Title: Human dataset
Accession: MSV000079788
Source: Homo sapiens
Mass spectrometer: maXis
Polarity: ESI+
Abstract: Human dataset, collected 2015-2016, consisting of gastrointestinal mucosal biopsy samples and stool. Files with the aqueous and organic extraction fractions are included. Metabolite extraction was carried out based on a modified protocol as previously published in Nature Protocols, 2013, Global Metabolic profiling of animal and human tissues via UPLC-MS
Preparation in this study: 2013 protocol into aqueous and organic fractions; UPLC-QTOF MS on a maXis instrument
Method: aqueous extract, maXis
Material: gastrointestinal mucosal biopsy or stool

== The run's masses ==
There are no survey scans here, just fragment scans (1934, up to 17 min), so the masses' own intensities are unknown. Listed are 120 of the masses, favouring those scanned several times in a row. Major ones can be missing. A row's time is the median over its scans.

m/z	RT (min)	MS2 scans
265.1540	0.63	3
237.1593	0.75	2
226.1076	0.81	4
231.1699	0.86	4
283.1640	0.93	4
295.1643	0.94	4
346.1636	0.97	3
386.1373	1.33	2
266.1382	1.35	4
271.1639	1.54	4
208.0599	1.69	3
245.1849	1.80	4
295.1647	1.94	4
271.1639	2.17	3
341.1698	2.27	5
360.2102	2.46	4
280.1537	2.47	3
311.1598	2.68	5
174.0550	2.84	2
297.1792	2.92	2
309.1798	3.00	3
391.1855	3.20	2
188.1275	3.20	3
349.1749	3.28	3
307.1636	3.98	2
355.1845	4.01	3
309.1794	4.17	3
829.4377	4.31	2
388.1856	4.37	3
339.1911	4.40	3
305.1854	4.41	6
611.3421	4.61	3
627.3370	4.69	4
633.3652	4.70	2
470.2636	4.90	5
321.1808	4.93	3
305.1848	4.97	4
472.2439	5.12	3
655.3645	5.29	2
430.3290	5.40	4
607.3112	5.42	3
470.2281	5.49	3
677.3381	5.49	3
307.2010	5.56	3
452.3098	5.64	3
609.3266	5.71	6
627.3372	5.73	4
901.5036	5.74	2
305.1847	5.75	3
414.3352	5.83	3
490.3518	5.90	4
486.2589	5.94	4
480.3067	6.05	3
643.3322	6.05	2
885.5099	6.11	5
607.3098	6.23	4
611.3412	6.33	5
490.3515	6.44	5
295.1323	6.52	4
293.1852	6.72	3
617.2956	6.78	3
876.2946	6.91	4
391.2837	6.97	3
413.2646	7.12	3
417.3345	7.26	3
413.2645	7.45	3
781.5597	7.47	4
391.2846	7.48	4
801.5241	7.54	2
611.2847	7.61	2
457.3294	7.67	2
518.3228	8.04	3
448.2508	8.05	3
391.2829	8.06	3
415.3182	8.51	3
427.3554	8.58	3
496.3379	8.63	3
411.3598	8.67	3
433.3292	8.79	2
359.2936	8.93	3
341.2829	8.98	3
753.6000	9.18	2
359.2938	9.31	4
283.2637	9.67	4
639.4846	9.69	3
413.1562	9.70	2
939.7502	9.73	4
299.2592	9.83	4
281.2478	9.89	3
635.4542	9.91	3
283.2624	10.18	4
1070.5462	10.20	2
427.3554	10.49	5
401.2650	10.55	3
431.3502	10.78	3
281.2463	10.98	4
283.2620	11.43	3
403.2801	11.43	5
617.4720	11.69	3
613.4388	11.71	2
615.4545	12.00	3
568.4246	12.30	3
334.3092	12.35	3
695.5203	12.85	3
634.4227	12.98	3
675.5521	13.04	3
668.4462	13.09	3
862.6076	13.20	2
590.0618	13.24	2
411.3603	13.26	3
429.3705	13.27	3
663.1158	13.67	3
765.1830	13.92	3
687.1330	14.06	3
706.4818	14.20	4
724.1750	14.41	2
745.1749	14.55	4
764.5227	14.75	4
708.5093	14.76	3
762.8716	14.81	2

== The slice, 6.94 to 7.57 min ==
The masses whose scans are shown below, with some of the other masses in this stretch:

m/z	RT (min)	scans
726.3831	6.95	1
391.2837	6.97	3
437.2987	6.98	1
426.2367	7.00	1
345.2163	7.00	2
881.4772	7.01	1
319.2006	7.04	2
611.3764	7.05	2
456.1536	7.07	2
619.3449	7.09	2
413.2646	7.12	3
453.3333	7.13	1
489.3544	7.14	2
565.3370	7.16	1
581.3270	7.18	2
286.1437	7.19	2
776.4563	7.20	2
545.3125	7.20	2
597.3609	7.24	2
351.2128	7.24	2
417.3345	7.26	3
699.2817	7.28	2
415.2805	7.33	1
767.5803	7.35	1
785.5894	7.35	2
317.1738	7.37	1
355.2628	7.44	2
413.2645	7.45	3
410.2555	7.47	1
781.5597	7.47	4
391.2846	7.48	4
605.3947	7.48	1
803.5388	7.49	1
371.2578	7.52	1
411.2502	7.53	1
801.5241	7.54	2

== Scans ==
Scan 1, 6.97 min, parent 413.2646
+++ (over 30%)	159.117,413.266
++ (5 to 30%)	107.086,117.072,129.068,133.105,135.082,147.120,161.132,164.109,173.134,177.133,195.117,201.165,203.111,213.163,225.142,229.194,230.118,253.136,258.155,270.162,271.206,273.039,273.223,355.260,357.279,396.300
Best ion formula, uncertain: C24H38NaO4+.

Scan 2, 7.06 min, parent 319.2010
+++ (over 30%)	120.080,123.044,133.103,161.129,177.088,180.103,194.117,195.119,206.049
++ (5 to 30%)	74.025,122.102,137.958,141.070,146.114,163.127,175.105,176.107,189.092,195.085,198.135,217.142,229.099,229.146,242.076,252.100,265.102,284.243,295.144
Best ion formula, uncertain: C18H27N2O3+. Much of the strong signal is not assigned to this ion.

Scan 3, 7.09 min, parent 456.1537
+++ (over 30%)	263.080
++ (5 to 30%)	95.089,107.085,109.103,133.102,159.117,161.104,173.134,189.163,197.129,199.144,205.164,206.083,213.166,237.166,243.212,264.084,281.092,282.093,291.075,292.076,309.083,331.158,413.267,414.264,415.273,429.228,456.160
Ion C26H22N3O5+, likely [M+H]+ of C26H21N3O5; structure open. This scan alone may not settle the call.
Structure candidates for C26H21N3O5 [M+H]+, most likely first: O=C(NC(Cc1ccccc1)C(=O)O)c1cc2c([nH]c3ccccc32)c(-c2ccc(CO)o2)n1 (in silico) (0.18); other (0.82)
Assigned peaks: 456.160 C26H22N3O5+ precursor; 291.075 C17H11N2O3+; 281.092 C16H13N2O3+; 263.080 C13H13NO5+•; 159.117 C12H15+; 133.102 C10H13+; 107.085 C8H11+

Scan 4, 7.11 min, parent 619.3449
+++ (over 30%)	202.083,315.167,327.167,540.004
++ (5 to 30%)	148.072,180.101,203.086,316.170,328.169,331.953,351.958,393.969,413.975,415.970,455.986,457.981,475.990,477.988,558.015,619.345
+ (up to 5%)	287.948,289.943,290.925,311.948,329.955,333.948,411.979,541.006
[M+Na]+ of C33H48N4O6; best candidate, uncertain: Stercobilinogen, CCC1C(=O)NC(Cc2[nH]c(Cc3[nH]c(CC4NC(=O)C(C)C4CC)c(C)c3CCC(=O)O)c(CCC(=O)O)c2C)C1C.
Structure candidates for C33H48N4O6 [M+Na]+, most likely first: Stercobilinogen, CCC1C(=O)NC(Cc2[nH]c(Cc3[nH]c(CC4NC(=O)C(C)C4CC)c(C)c3CCC(=O)O)c(CCC(=O)O)c2C)C1C (0.70); other (0.30)
Assigned peaks: 619.345 C33H48N4NaO6+ precursor; 202.083 C10H13NNaO2+; 148.072 C4H10N3O3+

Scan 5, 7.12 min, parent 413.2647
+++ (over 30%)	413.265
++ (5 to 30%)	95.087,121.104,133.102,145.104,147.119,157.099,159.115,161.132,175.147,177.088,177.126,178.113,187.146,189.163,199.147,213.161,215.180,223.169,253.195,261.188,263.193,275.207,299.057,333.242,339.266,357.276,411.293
Ion C24H38NaO4+, likely [M+Na]+ of C24H38O4; structure open. Class: Steroids and steroid derivatives.
Structure candidates for C24H38O4 [M+Na]+, most likely first: Apocholic acid, CC(CCC(=O)O)C1CCC2=C3CCC4CC(O)CCC4(C)C3CC(O)C21C (0.19); other (0.81)
Assigned peaks: 413.265 C24H38NaO4+ precursor; 357.276 C22H38NaO2+; 339.266 C22H36NaO+; 333.242 C21H33O3+; 253.195 C19H25+; 223.169 C14H23O2+; 215.180 C16H23+; 199.147 C15H19+; 189.163 C14H21+; 177.126 C10H18NaO+; 177.088 C9H14NaO2+; 161.132 C12H17+; 133.102 C10H13+

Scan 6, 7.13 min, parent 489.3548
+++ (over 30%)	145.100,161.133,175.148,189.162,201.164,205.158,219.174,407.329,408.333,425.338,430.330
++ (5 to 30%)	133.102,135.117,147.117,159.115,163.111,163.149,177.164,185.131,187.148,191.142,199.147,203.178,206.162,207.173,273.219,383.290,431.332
[M+H]+ of C30H48O5; probably euscaphic acid, CC1CCC2(C(=O)O)CCC3(C)C(=CCC4C5(C)CC(O)C(O)C(C)(C)C5CCC43C)C2C1(C)O or a near isomer. Class: Prenol lipids.
Structure candidates for C30H48O5 [M+H]+, most likely first: euscaphic acid, CC1CCC2(C(=O)O)CCC3(C)C(=CCC4C5(C)CC(O)C(O)C(C)(C)C5CCC43C)C2C1(C)O (0.35); arjunic acid, CC1(C)CCC2(C(=O)O)CCC3(C)C(=CCC4C5(C)CC(O)C(O)C(C)(C)C5CCC43C)C2C1O (0.07); CC(C(=O)O)C1(O)CCC2C3=CCC4C5(C)CC(O)C(O)C(C)(C)C5CCC4(C)C3(C)CCC21C (0.04); CC1(C)CCC2(C(=O)O)CCC3(C)C(=CCC4C5(C)CC(O)C(O)C(C)(C)C5CCC43C)C2(O)C1 (0.04); other (0.50)
Assigned peaks: 407.329 C29H43O+; 219.174 C15H23O+; 205.158 C14H21O+; 201.164 C15H21+; 191.142 C13H19O+; 187.148 C14H19+; 177.164 C13H21+; 175.148 C13H19+; 163.149 C12H19+; 163.111 C11H15O+; 161.133 C12H17+; 147.117 C11H15+; 145.100 C11H13+; 135.117 C10H15+

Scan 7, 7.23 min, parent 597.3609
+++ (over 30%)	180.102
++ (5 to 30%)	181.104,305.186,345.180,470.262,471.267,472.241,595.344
[M+H]+ of C33H48N4O6; a weak lead is Stercobilinogen, CCC1C(=O)NC(Cc2[nH]c(Cc3[nH]c(CC4NC(=O)C(C)C4CC)c(C)c3CCC(=O)O)c(CCC(=O)O)c2C)C1C or something close to it. Class: Tetrapyrroles and derivatives.
Structure candidates for C33H48N4O6 [M+H]+, most likely first: Stercobilinogen, CCC1C(=O)NC(Cc2[nH]c(Cc3[nH]c(CC4NC(=O)C(C)C4CC)c(C)c3CCC(=O)O)c(CCC(=O)O)c2C)C1C (0.48); other (0.52)
Assigned peaks: 470.262 C26H36N3O5+; 345.180 C19H25N2O4+; 305.186 C17H25N2O3+; 180.102 C10H14NO2+

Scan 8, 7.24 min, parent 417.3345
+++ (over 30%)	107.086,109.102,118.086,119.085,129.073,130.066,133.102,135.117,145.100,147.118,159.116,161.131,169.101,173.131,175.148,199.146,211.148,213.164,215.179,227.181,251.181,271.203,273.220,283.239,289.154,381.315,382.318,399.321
The ion is C27H45O3+. This scan alone may not settle the call.
Structure candidates for C27H44O3 [M+H]+, most likely first: Calcitriol, C=C1C(=CC=C2CCCC3(C)C2CCC3C(C)CCCC(C)(C)O)CC(O)CC1O (0.22); Secalciferol, C=C1CCC(O)CC1=CC=C1CCCC2(C)C1CCC2C(C)CCC(O)C(C)(C)O (0.15); Tacalcitol, C=C1C(=CC=C2CCCC3(C)C2CCC3C(C)CCC(O)C(C)C)CC(O)CC1O (0.09); other (0.54)
Assigned peaks: 381.315 C27H41O+; 273.220 C19H29O+; 215.179 C16H23+; 213.164 C16H21+; 211.148 C16H19+; 175.148 C13H19+; 169.101 C13H13+; 159.116 C12H15+; 147.118 C11H15+; 135.117 C10H15+; 133.102 C10H13+; 119.085 C9H11+; 109.102 C8H13+; 107.086 C8H11+

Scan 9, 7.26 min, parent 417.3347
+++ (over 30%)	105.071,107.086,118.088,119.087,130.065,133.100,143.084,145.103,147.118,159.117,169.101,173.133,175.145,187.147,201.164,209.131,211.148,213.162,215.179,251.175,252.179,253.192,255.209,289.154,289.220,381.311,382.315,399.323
The ion is C27H45O3+. This scan alone may not settle the call.

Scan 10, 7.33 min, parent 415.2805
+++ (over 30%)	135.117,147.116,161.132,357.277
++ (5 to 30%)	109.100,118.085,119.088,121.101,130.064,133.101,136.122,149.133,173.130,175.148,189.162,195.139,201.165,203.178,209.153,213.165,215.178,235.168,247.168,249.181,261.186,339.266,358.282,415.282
[M+Na]+ of C24H40O4: Deoxycholic acid, CC(CCC(=O)O)C1CCC2C3CCC4CC(O)CCC4(C)C3CC(O)C12C, or an isomer much like it. Class: Steroids and steroid derivatives.
Structure candidates for C24H40O4 [M+Na]+, most likely first: Deoxycholic acid, CC(CCC(=O)O)C1CCC2C3CCC4CC(O)CCC4(C)C3CC(O)C12C (0.44); CC(CCC(=O)O)C1CCC2C3CCC4CC(O)CCC4(C)C3C(O)CC12C (0.06); ChenoDeoxyCholic acid, CC(CCC(=O)O)C1CCC2C3C(O)CC4CC(O)CCC4(C)C3CCC12C (0.05); CC(CCC(=O)O)C1CC(O)C2C3CCC4CC(O)CCC4(C)C3CCC12C (0.03); Avideoxycholic acid, CC(CCC(=O)O)C1C(O)CC2C3CCC4CC(O)CCC4(C)C3CCC21C (0.03); other (0.39)
Assigned peaks: 415.282 C24H40NaO4+ precursor; 339.266 C22H36NaO+; 261.186 C17H25O2+; 249.181 C14H26NaO2+; 247.168 C14H24NaO2+; 215.178 C16H23+; 213.165 C16H21+; 209.153 C13H21O2+; 195.139 C12H19O2+; 175.148 C13H19+; 161.132 C12H17+; 149.133 C11H17+; 147.116 C11H15+; 135.117 C10H15+; 133.101 C10H13+; 121.101 C9H13+; 109.100 C8H13+

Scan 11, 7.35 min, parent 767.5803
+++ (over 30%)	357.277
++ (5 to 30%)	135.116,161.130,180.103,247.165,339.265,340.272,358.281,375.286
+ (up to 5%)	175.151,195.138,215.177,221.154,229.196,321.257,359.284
The ion is C48H79O7+. Another ion of the same compound would help confirm this.
Assigned peaks: 357.277 C24H37O2+; 321.257 C24H33+; 229.196 C17H25+; 135.116 C10H15+

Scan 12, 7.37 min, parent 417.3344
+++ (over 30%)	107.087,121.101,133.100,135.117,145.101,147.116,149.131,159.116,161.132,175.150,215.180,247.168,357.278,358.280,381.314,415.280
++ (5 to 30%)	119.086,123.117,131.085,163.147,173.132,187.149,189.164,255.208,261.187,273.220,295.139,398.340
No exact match. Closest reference: Deoxycholic acid, CC(CCC(=O)O)C1CCC2C3CCC4CC(O)CCC4(C)C3CC(O)C12C ([M+H-H2O]+ 375.2894), shifted by +42.0470 (+C3H6). That gives C27H45O3+. The link is tentative.
Assigned peaks: 381.314 C27H41O+; 357.278 C24H37O2+; 247.168 C16H23O2+; 215.180 C16H23+; 189.164 C14H21+; 187.149 C14H19+; 173.132 C13H17+; 163.147 C12H19+; 161.132 C12H17+; 147.116 C11H15+; 145.101 C11H13+; 135.117 C10H15+; 123.117 C9H15+; 121.101 C9H13+; 119.086 C9H11+

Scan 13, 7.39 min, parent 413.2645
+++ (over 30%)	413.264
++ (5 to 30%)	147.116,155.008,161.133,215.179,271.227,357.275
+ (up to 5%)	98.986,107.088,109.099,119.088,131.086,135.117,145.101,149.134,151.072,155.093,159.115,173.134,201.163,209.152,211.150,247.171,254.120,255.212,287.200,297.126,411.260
Ion C24H38NaO4+, likely [M+Na]+ of C24H38O4; structure open. Class: Steroids and steroid derivatives.
Structure candidates for C24H38O4 [M+Na]+, most likely first: Apocholic acid, CC(CCC(=O)O)C1CCC2=C3CCC4CC(O)CCC4(C)C3CC(O)C21C (0.33); 3beta,7beta-Dihydroxychol-5-en-24-oic Acid, CC(CCC(=O)O)C1CCC2C3C(O)C=C4CC(O)CCC4(C)C3CCC12C (0.04); other (0.63)
Assigned peaks: 357.275 C22H38NaO2+; 287.200 C19H27O2+; 271.227 C16H31O3+; 255.212 C19H27+; 215.179 C16H23+; 209.152 C11H22NaO2+; 201.163 C15H21+; 161.133 C12H17+; 151.072 C7H12NaO2+; 147.116 C11H15+; 145.101 C11H13+; 135.117 C10H15+; 131.086 C10H11+

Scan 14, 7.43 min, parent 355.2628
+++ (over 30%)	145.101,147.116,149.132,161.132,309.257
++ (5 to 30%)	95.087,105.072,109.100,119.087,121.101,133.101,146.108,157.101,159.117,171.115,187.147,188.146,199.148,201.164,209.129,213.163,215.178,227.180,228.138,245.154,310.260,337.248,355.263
The ion is C24H35O2+. Class: Steroids and steroid derivatives. Possibly formed in the source.
Assigned peaks: 355.263 C24H35O2+ precursor; 309.257 C23H33+; 245.154 C16H21O2+; 227.180 C17H23+; 213.163 C16H21+; 201.164 C15H21+; 199.148 C15H19+; 187.147 C14H19+; 161.132 C12H17+; 159.117 C12H15+; 157.101 C12H13+; 149.132 C11H17+; 147.116 C11H15+; 145.101 C11H13+; 133.101 C10H13+; 121.101 C9H13+

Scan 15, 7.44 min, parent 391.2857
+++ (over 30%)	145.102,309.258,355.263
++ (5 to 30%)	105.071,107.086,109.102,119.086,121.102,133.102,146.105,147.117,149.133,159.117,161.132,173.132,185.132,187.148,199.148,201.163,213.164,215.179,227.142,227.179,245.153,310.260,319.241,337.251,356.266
[M+H]+ of C24H38O4; best candidate, uncertain: 12-Ketolithocholic acid, CC(CCC(=O)O)C1CCC2C3CCC4CC(O)CCC4(C)C3CC(=O)C12C. Class: Steroids and steroid derivatives.
Structure candidates for C24H38O4 [M+H]+, most likely first: 12-Ketolithocholic acid, CC(CCC(=O)O)C1CCC2C3CCC4CC(O)CCC4(C)C3CC(=O)C12C (0.56); CC(CC(O)C(=O)O)C1CCC2C3CCC4CCCCC4(C)C3CC(=O)C12C (0.05); 7beta-Hydroxy-12-oxo-5beta-cholan-24-oic Acid, CC(CCC(=O)O)C1CCC2C3C(O)CC4CCCCC4(C)C3CC(=O)C12C (0.04); other (0.35)
Assigned peaks: 355.263 C24H35O2+; 337.251 C24H33O+; 319.241 C24H31+; 309.258 C23H33+; 245.153 C16H21O2+; 227.179 C17H23+; 215.179 C16H23+; 213.164 C16H21+; 201.163 C15H21+; 199.148 C15H19+; 187.148 C14H19+; 185.132 C14H17+; 173.132 C13H17+; 161.132 C12H17+; 159.117 C12H15+; 149.133 C11H17+; 147.117 C11H15+; 145.102 C11H13+; 133.102 C10H13+; 119.086 C9H11+; 109.102 C8H13+; 107.086 C8H11+; 105.071 C8H9+

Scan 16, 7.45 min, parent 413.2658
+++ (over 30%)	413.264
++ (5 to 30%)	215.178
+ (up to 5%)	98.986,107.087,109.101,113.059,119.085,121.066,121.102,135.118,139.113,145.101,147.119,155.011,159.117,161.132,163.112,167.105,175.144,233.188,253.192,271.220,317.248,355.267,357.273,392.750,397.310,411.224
Best ion formula, uncertain: C24H38NaO4+. Class: Steroids and steroid derivatives.
Structure candidates for C24H38O4 [M+Na]+, most likely first: Apocholic acid, CC(CCC(=O)O)C1CCC2=C3CCC4CC(O)CCC4(C)C3CC(O)C21C (0.33); 3alpha,12beta-Dihydroxy-5beta-chol-9(11)-en-24-oic Acid, CC(CCC(=O)O)C1CCC2C3CCC4CC(O)CCC4(C)C3=CC(O)C12C (0.11); 3beta,6beta-Dihydroxychol-4-en-24-oic Acid, CC(CCC(=O)O)C1CCC2C3CC(O)C4=CC(O)CCC4(C)C3CCC12C (0.04); other (0.52)
Assigned peaks: 413.264 C24H38NaO4+ precursor; 317.248 C21H33O2+; 233.188 C14H26NaO+; 215.178 C16H23+; 167.105 C8H16NaO2+; 163.112 C11H15O+; 161.132 C12H17+; 159.117 C12H15+; 145.101 C11H13+; 139.113 C9H15O+; 121.102 C9H13+; 119.085 C9H11+; 113.059 C6H9O2+; 109.101 C8H13+

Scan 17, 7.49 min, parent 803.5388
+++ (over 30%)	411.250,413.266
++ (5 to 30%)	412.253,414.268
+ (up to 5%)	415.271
Elutes with scan 13, and the two masses fit one molecule, C24H38O4, as [M+Na]+ there and [2M+Na]+ here. So this ion is probably C48H76NaO8+.
Assigned peaks: 413.266 C24H38NaO4+; 411.250 C24H36NaO4+

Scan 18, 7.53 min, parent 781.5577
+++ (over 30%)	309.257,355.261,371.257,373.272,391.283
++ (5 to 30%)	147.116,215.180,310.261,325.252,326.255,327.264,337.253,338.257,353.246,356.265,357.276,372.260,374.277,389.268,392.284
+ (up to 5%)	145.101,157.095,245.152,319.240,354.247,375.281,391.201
Elutes with scan 15, and the two masses fit one molecule, C24H38O4, as [M+H]+ there and [2M+H]+ here. So this ion is probably C48H77O8+.
Assigned peaks: 391.283 C24H39O4+; 389.268 C24H37O4+; 373.272 C24H37O3+; 371.257 C24H35O3+; 355.261 C24H35O2+; 353.246 C24H33O2+; 337.253 C24H33O+; 325.252 C23H33O+; 319.240 C24H31+; 309.257 C23H33+; 215.180 C16H23+; 147.116 C11H15+; 145.101 C11H13+

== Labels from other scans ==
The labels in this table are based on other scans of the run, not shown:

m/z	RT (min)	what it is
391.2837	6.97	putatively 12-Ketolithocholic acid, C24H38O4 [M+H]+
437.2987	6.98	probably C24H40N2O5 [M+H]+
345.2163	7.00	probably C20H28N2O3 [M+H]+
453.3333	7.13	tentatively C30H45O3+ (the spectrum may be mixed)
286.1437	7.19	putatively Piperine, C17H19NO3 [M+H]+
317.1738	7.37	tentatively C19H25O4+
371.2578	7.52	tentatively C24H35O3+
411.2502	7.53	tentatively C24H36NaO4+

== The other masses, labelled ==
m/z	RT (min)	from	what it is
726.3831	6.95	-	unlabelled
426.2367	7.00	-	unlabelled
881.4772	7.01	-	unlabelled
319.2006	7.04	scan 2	tentatively C18H27N2O3+ (the spectrum may be mixed)
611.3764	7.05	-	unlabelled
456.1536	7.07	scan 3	probably C26H21N3O5 [M+H]+
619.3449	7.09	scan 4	tentatively Stercobilinogen, C33H48N4O6 [M+Na]+
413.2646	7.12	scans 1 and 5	probably C24H38O4 [M+Na]+
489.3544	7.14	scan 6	likely euscaphic acid or an isomer, C30H48O5 [M+H]+
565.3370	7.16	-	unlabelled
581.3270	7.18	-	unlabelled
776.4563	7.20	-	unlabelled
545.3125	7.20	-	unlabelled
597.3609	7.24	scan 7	tentatively Stercobilinogen or an isomer, C33H48N4O6 [M+H]+
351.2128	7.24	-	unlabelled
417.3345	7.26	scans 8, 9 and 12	probably C27H45O3+
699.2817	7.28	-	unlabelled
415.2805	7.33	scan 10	Deoxycholic acid or an isomer, C24H40O4 [M+Na]+
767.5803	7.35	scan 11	probably C48H79O7+
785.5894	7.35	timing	probably [2M+H]+ of the molecule that gives 415.2805 (Deoxycholic acid or an isomer)
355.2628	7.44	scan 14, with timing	probably [M+H-2H2O]+ of the molecule that gives 391.2846 (tentatively 12-Ketolithocholic acid)
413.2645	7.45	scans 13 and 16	probably C24H38O4 [M+Na]+
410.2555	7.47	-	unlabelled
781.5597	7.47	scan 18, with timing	probably [2M+H]+ of the molecule that gives 391.2846 (tentatively 12-Ketolithocholic acid)
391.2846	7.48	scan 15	tentatively 12-Ketolithocholic acid, C24H38O4 [M+H]+
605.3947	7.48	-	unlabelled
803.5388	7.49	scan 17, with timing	probably [2M+Na]+ of the molecule that gives 413.2645 (C24H38O4)
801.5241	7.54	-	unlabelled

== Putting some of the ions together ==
- At 7.33 min, 2 masses probably come from one molecule, Deoxycholic acid or an isomer (C24H40O4): 415.2805 [M+Na]+ and 785.5894 [2M+H]+.
- At 7.45 min, 2 masses probably come from one molecule, C24H38O4: 413.2645 [M+Na]+ and 803.5388 [2M+Na]+.
- At 7.48 min, 3 masses probably come from one molecule, tentatively 12-Ketolithocholic acid (C24H38O4): 391.2846 [M+H]+, 355.2628 [M+H-2H2O]+ and 781.5597 [2M+H]+.